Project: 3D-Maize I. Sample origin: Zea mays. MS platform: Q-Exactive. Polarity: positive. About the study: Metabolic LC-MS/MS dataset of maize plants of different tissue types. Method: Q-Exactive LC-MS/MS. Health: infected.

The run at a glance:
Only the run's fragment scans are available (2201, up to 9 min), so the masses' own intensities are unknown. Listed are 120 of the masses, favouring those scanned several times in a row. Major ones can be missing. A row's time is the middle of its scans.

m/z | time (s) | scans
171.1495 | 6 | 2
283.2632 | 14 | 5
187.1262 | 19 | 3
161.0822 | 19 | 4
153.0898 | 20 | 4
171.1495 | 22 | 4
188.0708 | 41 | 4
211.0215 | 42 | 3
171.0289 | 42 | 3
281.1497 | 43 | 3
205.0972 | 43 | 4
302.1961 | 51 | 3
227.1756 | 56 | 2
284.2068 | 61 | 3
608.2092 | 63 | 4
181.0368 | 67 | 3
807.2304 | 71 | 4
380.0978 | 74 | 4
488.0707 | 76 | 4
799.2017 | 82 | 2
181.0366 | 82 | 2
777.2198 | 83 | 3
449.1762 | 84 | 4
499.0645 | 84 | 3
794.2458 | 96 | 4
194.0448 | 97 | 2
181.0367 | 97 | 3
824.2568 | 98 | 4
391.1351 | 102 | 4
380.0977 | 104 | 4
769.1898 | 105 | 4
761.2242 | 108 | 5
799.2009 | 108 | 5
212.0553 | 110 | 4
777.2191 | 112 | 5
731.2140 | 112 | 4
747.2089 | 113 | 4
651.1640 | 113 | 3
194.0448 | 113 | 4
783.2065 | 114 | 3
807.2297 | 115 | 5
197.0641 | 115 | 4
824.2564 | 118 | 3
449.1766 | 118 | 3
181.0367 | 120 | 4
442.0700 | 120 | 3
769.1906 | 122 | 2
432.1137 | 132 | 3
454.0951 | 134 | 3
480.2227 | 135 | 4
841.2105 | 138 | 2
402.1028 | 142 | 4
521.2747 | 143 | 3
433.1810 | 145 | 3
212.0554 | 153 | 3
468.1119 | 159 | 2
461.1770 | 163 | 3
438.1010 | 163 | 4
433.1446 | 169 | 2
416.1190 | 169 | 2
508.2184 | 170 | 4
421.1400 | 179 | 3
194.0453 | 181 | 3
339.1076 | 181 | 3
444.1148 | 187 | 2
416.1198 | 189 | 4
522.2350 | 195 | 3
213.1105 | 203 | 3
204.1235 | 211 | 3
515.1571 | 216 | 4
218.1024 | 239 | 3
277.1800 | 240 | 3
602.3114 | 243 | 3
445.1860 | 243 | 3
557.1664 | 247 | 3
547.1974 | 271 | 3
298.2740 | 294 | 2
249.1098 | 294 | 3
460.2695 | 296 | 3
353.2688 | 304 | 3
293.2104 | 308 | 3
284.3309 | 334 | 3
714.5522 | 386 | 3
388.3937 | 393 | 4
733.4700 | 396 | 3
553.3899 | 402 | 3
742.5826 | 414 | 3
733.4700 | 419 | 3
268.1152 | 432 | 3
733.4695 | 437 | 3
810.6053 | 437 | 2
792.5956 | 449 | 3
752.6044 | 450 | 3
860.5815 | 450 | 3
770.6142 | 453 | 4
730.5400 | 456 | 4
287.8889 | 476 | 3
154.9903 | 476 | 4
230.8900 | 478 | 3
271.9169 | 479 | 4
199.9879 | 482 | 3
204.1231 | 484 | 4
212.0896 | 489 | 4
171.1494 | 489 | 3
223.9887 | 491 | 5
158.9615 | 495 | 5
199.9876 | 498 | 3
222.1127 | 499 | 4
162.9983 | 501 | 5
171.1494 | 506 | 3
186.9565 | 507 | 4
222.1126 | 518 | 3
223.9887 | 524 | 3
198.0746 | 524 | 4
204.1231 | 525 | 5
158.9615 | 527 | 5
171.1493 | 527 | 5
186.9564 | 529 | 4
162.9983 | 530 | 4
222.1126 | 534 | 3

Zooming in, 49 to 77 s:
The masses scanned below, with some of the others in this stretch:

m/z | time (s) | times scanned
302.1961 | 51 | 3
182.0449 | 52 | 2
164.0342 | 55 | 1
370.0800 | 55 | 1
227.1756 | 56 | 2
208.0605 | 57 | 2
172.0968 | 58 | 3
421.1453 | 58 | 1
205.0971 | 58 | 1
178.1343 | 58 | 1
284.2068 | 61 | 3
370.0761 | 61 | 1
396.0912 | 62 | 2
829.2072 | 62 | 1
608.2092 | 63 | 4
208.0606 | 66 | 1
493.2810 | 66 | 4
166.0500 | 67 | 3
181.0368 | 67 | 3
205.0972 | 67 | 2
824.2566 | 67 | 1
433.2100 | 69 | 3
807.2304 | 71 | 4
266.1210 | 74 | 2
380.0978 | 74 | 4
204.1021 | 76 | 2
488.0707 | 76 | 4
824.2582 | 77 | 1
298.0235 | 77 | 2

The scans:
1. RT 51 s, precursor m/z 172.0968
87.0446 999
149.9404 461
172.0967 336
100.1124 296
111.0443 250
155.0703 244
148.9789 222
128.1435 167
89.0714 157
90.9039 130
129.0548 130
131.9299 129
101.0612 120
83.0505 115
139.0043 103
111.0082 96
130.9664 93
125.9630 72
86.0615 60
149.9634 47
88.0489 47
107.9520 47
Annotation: Ion C8H14NO3+, likely [M+H]+ of C8H13NO3; structure open. Estimated probability 0.74.
Peak assignments:
- 172.0967: C8H14NO3+ precursor
- 155.0703: C8H11O3+ loss of NH3
- 129.0548: C6H9O3+ loss of C2H5N
- 111.0443: C6H7O2+ loss of C2H7NO
- 100.1124: C6H14N+ loss of C2O3
- 87.0446: C4H7O2+ loss of C4H7NO

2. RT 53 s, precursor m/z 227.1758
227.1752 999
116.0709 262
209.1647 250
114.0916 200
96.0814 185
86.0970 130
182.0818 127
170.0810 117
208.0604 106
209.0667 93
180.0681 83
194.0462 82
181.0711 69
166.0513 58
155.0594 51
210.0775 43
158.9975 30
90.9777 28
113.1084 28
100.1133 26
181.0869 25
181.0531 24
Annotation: Ion formula probably C12H23N2O2+. Estimated probability 0.81.
Peak assignments:
- 227.1752: C12H23N2O2+ precursor
- 209.1647: C12H21N2O+ loss of H2O
- 116.0709: C5H10NO2+
- 114.0916: C6H12NO+
- 113.1084: C6H13N2+
- 100.1133: C6H14N+
- 96.0814: C6H10N+
- 86.0970: C5H12N+

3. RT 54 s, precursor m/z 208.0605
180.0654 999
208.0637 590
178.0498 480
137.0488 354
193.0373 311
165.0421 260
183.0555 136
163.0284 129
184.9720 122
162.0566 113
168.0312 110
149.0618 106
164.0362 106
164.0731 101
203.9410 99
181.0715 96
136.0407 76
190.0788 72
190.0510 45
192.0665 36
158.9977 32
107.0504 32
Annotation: Neutral losses: CO to 180.0654, CH2O to 178.0498, CH2O2 to 162.0566. No formula scored well. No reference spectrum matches.

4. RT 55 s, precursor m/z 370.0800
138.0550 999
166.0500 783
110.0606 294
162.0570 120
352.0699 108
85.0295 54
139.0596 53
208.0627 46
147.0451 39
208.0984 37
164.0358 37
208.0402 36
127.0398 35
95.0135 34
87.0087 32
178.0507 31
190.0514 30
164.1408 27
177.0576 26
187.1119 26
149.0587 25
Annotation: Neutral losses: H2O to 352.0699. Low-mass fragments fit 110.0606 C6H8NO+. Formula candidates: C15H17ClN3O6+ 0.21. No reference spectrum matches.

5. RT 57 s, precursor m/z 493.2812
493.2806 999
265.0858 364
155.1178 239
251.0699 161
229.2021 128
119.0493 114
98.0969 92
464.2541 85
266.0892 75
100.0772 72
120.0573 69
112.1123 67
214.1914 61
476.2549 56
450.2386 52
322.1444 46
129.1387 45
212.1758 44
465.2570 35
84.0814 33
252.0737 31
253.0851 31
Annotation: Tentatively O=C1C2c3cc(ccc3OC2c2ccc(O)cc2)C2CC(O)=NCCCN1CCCCNCCCN2 or a related isomer (C28H36N4O4, [M+H]+). Estimated probability 0.52. Class: 2-arylbenzofuran flavonoids.
Candidates for C28H36N4O4 [M+H]+, with the chance of each:
- O=C1C2c3cc(ccc3OC2c2ccc(O)cc2)C2CC(O)=NCCCN1CCCCNCCCN2 0.35
- O=C1CC2NCCCNCCCCN(CCCN1)C(=O)C=Cc1ccc(O)c(c1)Oc1ccc2cc1 0.12
- O=C1CC2NCCCNCCCCN(CCCN1)C(=O)C1c3c(cccc32)OC1c1ccc(O)cc1 0.11
- O=C1CC2NCCCCNCCCN(CCCN1)C(=O)C1c3cc2ccc3OC1c1ccc(O)cc1 0.06
- other 0.36
Peak assignments:
- 493.2806: C28H37N4O4+ precursor
- 476.2549: C28H34N3O4+ loss of NH3
- 464.2541: C27H34N3O4+ loss of CH3N
- 450.2386: C26H32N3O4+ loss of C2H5N
- 322.1444: C20H20NO3+
- 265.0858: C17H13O3+
- 229.2021: C11H25N4O+
- 214.1914: C11H24N3O+
- 212.1758: C11H22N3O+
- 155.1178: C8H15N2O+
- 129.1387: C7H17N2+
- 120.0573: C8H8O+•
- 119.0493: C8H7O+
- 112.1123: C7H14N+
- 98.0969: C6H12N+
- 84.0814: C5H10N+

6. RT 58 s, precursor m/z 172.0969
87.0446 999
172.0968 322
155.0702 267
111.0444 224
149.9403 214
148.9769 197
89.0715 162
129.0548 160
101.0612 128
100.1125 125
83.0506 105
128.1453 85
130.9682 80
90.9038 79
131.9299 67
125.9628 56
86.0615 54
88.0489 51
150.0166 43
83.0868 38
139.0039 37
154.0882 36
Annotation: Ion formula probably C8H14NO3+. Estimated probability 0.80.
Peak assignments:
- 172.0968: C8H14NO3+ precursor
- 155.0702: C8H11O3+ loss of NH3
- 129.0548: C6H9O3+ loss of C2H5N
- 111.0444: C6H7O2+ loss of C2H7NO
- 100.1125: C6H14N+ loss of C2O3
- 87.0446: C4H7O2+ loss of C4H7NO

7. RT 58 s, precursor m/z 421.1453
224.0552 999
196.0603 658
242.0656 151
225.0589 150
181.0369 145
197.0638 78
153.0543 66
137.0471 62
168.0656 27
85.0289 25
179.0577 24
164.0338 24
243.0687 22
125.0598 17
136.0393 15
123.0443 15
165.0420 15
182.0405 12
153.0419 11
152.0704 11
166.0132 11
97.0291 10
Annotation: [M+NH4]+ of C16H21NO11; probably COc1ccc2c(c1OC)OC(OC1OC(CO)C(O)C(O)C1O)C(=O)N2O or a near isomer. Estimated probability 0.72. Class: Organooxygen compounds.
Peak assignments:
- 242.0656: C10H12NO6+
- 224.0552: C10H10NO5+
- 196.0603: C9H10NO4+
- 181.0369: C8H7NO4+•
- 153.0543: C8H9O3+

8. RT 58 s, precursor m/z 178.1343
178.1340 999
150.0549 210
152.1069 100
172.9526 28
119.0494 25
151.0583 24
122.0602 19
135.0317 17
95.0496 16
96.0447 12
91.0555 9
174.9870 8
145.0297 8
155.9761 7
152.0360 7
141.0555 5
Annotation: No formula scored well. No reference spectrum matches.

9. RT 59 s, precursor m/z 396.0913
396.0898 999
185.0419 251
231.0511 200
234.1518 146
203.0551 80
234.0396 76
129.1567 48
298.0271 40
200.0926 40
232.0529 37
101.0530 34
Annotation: Ion C15H19NNaO10+, likely [M+Na]+ of C15H19NO10; structure open. This scan alone may not settle the call. Estimated probability 0.71.
Candidates for C15H19NO10 [M+Na]+, with the chance of each:
- DIMBOA + O-Hex, COc1ccc2c(c1)OC(OC1OC(CO)C(O)C(O)C1O)C(=O)N2O 0.12
- COc1ccc2c(c1)ON(O)C(=O)C2OC1OC(CO)C(O)C(O)C1O 0.03
- other 0.85
Peak assignments:
- 396.0898: C15H19NNaO10+ precursor
- 234.0396: C11H8NO5+
- 231.0511: C9H11O7+
- 203.0551: C8H11O6+
- 200.0926: C9H14NO4+
- 185.0419: C6H10NaO5+

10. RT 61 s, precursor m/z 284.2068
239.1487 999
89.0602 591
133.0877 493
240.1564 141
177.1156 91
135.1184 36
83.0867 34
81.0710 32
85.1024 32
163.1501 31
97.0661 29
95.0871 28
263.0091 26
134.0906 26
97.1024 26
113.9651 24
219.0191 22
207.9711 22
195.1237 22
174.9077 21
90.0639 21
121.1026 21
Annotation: [M+NH4]+ of C12H26O6; best candidate, uncertain: 3,6,9,12,15-Pentaoxaheptadecan-1-ol, CCOCCOCCOCCOCCOCCO. Estimated probability 0.50. Class: Organooxygen compounds. This scan alone may not settle the call.
Candidates for C12H26O6 [M+NH4]+, with the chance of each:
- 3,6,9,12,15-Pentaoxaheptadecan-1-ol, CCOCCOCCOCCOCCOCCO 0.50
- other 0.50
Peak assignments:
- 239.1487: C10H23O6+ loss of C2H7N
- 89.0602: C4H9O2+

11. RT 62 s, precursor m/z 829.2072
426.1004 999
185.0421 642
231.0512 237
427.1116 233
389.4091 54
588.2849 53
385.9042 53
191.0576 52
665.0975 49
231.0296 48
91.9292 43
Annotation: Ion formula probably C32H42N2NaO22+. Estimated probability 0.54.
Peak assignments:
- 231.0512: C9H11O7+
- 231.0296: C12H7O5+
- 191.0576: C11H8N2Na+
- 185.0421: C6H10NaO5+

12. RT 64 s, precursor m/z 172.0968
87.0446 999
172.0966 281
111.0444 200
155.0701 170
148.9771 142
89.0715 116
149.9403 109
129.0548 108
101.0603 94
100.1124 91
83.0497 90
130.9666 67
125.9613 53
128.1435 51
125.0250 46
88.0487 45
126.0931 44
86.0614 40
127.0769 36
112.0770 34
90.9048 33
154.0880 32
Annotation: Ion formula probably C8H14NO3+. Estimated probability 0.80.
Peak assignments:
- 172.0966: C8H14NO3+ precursor
- 155.0701: C8H11O3+ loss of NH3
- 129.0548: C6H9O3+ loss of C2H5N
- 111.0444: C6H7O2+ loss of C2H7NO
- 101.0603: C5H9O2+ loss of C3H5NO
- 100.1124: C6H14N+ loss of C2O3
- 87.0446: C4H7O2+ loss of C4H7NO
- 83.0497: C5H7O+ loss of C3H7NO2

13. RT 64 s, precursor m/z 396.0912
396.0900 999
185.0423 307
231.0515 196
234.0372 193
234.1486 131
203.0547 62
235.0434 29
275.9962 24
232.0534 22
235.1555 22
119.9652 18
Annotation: [M+Na]+ of C15H19NO10; probably DIMBOA + O-Hex, COc1ccc2c(c1)OC(OC1OC(CO)C(O)C(O)C1O)C(=O)N2O or a near isomer. Estimated probability 0.84.
Peak assignments:
- 396.0900: C15H19NNaO10+ precursor
- 275.9962: C6H7NNaO10+
- 234.0372: C9H9NNaO5+
- 231.0515: C9H11O7+
- 203.0547: C8H11O6+
- 185.0423: C6H10NaO5+

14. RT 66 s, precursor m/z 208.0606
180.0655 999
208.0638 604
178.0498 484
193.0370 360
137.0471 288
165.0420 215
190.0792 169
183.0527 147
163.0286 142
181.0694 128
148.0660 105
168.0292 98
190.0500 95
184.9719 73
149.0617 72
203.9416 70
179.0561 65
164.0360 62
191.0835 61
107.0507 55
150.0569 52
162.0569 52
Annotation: Neutral losses: CO to 180.0655, CH2O to 178.0498. Formula candidates: C10H10NO4+ 0.96. The first would be C10H9NO4 as [M+H]+. Under C10H10NO4+: fragments: 190.0500 C10H8NO3+, 180.0655 C9H10NO3+, 178.0498 C9H8NO3+, 168.0292 C7H6NO4+. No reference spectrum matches.

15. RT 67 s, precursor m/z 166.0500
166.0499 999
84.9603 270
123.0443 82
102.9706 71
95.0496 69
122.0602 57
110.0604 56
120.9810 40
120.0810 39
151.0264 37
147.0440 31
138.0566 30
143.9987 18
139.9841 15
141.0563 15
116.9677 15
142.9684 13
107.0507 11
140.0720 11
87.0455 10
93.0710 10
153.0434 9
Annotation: Likely calcium adduct ion: CaC2H12N3O3+. Estimated probability 0.59.

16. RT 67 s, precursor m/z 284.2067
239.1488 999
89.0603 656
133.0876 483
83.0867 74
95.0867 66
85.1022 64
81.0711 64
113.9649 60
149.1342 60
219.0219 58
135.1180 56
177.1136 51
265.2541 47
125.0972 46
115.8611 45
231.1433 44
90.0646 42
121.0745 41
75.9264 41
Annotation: [M+NH4]+ of C12H26O6; best candidate, uncertain: 3,6,9,12,15-Pentaoxaheptadecan-1-ol, CCOCCOCCOCCOCCOCCO. Estimated probability 0.50. Class: Organooxygen compounds. This scan alone may not settle the call.
Candidates for C12H26O6 [M+NH4]+, with the chance of each:
- 3,6,9,12,15-Pentaoxaheptadecan-1-ol, CCOCCOCCOCCOCCOCCO 0.50
- other 0.50
Peak assignments:
- 239.1488: C10H23O6+ loss of C2H7N
- 135.1180: C10H15+
- 125.0972: C8H13O+
- 95.0867: C7H11+
- 89.0603: C4H9O2+
- 85.1022: C6H13+
- 83.0867: C6H11+
- 81.0711: C6H9+

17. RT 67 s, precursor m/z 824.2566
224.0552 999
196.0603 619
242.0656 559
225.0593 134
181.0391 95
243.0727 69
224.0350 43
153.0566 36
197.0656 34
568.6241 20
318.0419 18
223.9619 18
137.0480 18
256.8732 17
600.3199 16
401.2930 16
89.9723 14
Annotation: Ion C32H46N3O22+, likely [2M+NH4]+ of C16H21NO11; structure open. This ion alone may not settle the call. Estimated probability 0.88.
Peak assignments:
- 243.0727: C7H15O9+
- 242.0656: C10H12NO6+
- 224.0552: C10H10NO5+
- 196.0603: C9H10NO4+

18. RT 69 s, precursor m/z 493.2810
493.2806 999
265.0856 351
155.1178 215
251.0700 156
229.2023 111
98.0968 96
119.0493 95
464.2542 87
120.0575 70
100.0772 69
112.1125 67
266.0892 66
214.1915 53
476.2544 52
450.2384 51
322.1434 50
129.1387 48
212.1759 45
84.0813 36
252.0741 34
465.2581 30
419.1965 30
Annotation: Tentatively O=C1C2c3cc(ccc3OC2c2ccc(O)cc2)C2CC(O)=NCCCN1CCCCNCCCN2 or a related isomer (C28H36N4O4, [M+H]+). Estimated probability 0.52. Class: 2-arylbenzofuran flavonoids.
Candidates for C28H36N4O4 [M+H]+, with the chance of each:
- O=C1C2c3cc(ccc3OC2c2ccc(O)cc2)C2CC(O)=NCCCN1CCCCNCCCN2 0.35
- O=C1CC2NCCCNCCCCN(CCCN1)C(=O)C=Cc1ccc(O)c(c1)Oc1ccc2cc1 0.12
- O=C1CC2NCCCNCCCCN(CCCN1)C(=O)C1c3c(cccc32)OC1c1ccc(O)cc1 0.11
- O=C1CC2NCCCCNCCCN(CCCN1)C(=O)C1c3cc2ccc3OC1c1ccc(O)cc1 0.06
- other 0.36
Peak assignments:
- 493.2806: C28H37N4O4+ precursor
- 476.2544: C28H34N3O4+ loss of NH3
- 464.2542: C27H34N3O4+ loss of CH3N
- 450.2384: C26H32N3O4+ loss of C2H5N
- 419.1965: C25H27N2O4+ loss of C3H10N2
- 229.2023: C11H25N4O+
- 214.1915: C11H24N3O+
- 212.1759: C11H22N3O+
- 155.1178: C8H15N2O+
- 129.1387: C7H17N2+
- 120.0575: C8H8O+•
- 119.0493: C8H7O+
- 112.1125: C7H14N+
- 98.0968: C6H12N+
- 84.0813: C5H10N+

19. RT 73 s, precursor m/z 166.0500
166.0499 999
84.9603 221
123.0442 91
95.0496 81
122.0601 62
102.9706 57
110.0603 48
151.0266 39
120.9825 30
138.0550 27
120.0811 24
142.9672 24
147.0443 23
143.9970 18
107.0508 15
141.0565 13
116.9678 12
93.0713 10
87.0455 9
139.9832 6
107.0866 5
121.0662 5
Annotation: Ion C8H8NO3+, likely [M+H]+ of C8H7NO3; structure open.

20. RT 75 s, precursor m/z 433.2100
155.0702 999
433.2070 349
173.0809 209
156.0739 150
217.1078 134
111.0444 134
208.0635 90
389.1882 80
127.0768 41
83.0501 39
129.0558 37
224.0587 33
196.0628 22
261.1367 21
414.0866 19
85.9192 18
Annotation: [M+H]+ of C20H32O10; best candidate, uncertain: 1,4,7,14,17,20-hexaoxacyclohexacosane-8,13,21,26-tetrone, O=C1CCCCC(=O)OCCOCCOC(=O)CCCCC(=O)OCCOCCO1. Estimated probability 0.65. Class: Carboxylic acids and derivatives.
Candidates for C20H32O10 [M+H]+, with the chance of each:
- 1,4,7,14,17,20-hexaoxacyclohexacosane-8,13,21,26-tetrone, O=C1CCCCC(=O)OCCOCCOC(=O)CCCCC(=O)OCCOCCO1 0.65
- other 0.35
Peak assignments:
- 433.2070: C20H33O10+ precursor
- 217.1078: C10H17O5+
- 173.0809: C8H13O4+
- 155.0702: C8H11O3+
- 111.0444: C6H7O2+

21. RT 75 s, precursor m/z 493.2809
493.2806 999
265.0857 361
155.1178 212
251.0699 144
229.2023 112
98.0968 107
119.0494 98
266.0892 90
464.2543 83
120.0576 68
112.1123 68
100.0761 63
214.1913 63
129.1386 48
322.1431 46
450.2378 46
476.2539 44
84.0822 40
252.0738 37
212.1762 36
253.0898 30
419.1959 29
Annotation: Tentatively O=C1C2c3cc(ccc3OC2c2ccc(O)cc2)C2CC(O)=NCCCN1CCCCNCCCN2 or a related isomer (C28H36N4O4, [M+H]+). Estimated probability 0.52. Class: 2-arylbenzofuran flavonoids.
Candidates for C28H36N4O4 [M+H]+, with the chance of each:
- O=C1C2c3cc(ccc3OC2c2ccc(O)cc2)C2CC(O)=NCCCN1CCCCNCCCN2 0.35
- O=C1CC2NCCCNCCCCN(CCCN1)C(=O)C=Cc1ccc(O)c(c1)Oc1ccc2cc1 0.12
- O=C1CC2NCCCNCCCCN(CCCN1)C(=O)C1c3c(cccc32)OC1c1ccc(O)cc1 0.11
- O=C1CC2NCCCCNCCCN(CCCN1)C(=O)C1c3cc2ccc3OC1c1ccc(O)cc1 0.06
- other 0.36
Peak assignments:
- 493.2806: C28H37N4O4+ precursor
- 476.2539: C28H34N3O4+ loss of NH3
- 464.2543: C27H34N3O4+ loss of CH3N
- 450.2378: C26H32N3O4+ loss of C2H5N
- 419.1959: C25H27N2O4+ loss of C3H10N2
- 229.2023: C11H25N4O+
- 214.1913: C11H24N3O+
- 212.1762: C11H22N3O+
- 155.1178: C8H15N2O+
- 129.1386: C7H17N2+
- 120.0576: C8H8O+•
- 119.0494: C8H7O+
- 112.1123: C7H14N+
- 100.0761: C5H10NO+
- 98.0968: C6H12N+

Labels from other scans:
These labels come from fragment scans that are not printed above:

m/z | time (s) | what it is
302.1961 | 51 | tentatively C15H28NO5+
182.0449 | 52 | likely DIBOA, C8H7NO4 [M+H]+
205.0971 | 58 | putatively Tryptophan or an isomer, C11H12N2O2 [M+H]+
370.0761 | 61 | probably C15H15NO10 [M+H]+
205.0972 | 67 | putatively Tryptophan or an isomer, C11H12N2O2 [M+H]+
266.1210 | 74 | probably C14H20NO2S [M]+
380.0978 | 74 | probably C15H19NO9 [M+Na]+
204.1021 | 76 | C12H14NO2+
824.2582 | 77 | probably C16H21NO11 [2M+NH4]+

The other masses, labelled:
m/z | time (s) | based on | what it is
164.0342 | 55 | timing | probably [M+H-H2O]+ of the molecule that gives 182.0449 (likely DIBOA)
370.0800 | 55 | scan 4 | unassigned
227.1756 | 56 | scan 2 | tentatively C12H23N2O2+
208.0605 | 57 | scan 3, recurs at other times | unassigned (perhaps background, or a peak's tail)
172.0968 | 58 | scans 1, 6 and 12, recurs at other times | probably C8H13NO3 [M+H]+ (perhaps background, or a peak's tail)
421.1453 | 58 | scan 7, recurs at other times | likely COc1ccc2c(c1OC)OC(OC1OC(CO)C(O)C(O)C1O)C(=O)N2O or an isomer, C16H21NO11 [M+NH4]+ (perhaps background, or a peak's tail)
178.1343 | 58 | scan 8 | unassigned
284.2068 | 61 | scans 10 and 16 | tentatively 3,6,9,12,15-Pentaoxaheptadecan-1-ol, C12H26O6 [M+NH4]+, usually a lab contaminant
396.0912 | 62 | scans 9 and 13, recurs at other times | likely DIMBOA + O-Hex or an isomer, C15H19NO10 [M+Na]+ (perhaps background, or a peak's tail)
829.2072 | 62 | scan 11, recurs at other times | tentatively C32H42N2NaO22+ (perhaps background, or a peak's tail)
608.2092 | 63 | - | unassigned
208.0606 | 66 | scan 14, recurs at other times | unassigned (perhaps background, or a peak's tail)
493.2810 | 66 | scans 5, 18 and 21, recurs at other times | tentatively O=C1C2c3cc(ccc3OC2c2ccc(O)cc2)C2CC(O)=NCCCN1CCCCNCCCN2 or an isomer, C28H36N4O4 [M+H]+ (perhaps background, or a peak's tail)
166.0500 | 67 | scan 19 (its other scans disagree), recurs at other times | probably C8H7NO3 [M+H]+ (perhaps background, or a peak's tail)
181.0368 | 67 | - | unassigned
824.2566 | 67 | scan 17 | probably C16H21NO11 [2M+NH4]+
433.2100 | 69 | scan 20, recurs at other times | tentatively 1,4,7,14,17,20-hexaoxacyclohexacosane-8,13,21,26-tetrone, C20H32O10 [M+H]+, usually a lab contaminant (perhaps background, or a peak's tail)
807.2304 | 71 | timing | probably [2M+H]+ of the molecule that gives 824.2566 (C16H21NO11)
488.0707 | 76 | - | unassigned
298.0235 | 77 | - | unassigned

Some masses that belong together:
- At 52 s, 2 masses probably come from one molecule, likely DIBOA (C8H7NO4): 182.0449 [M+H]+ and 164.0342 [M+H-H2O]+.
- At 67 s, 2 masses probably come from one molecule, C16H21NO11: 824.2566 [2M+NH4]+ and 807.2304 [2M+H]+.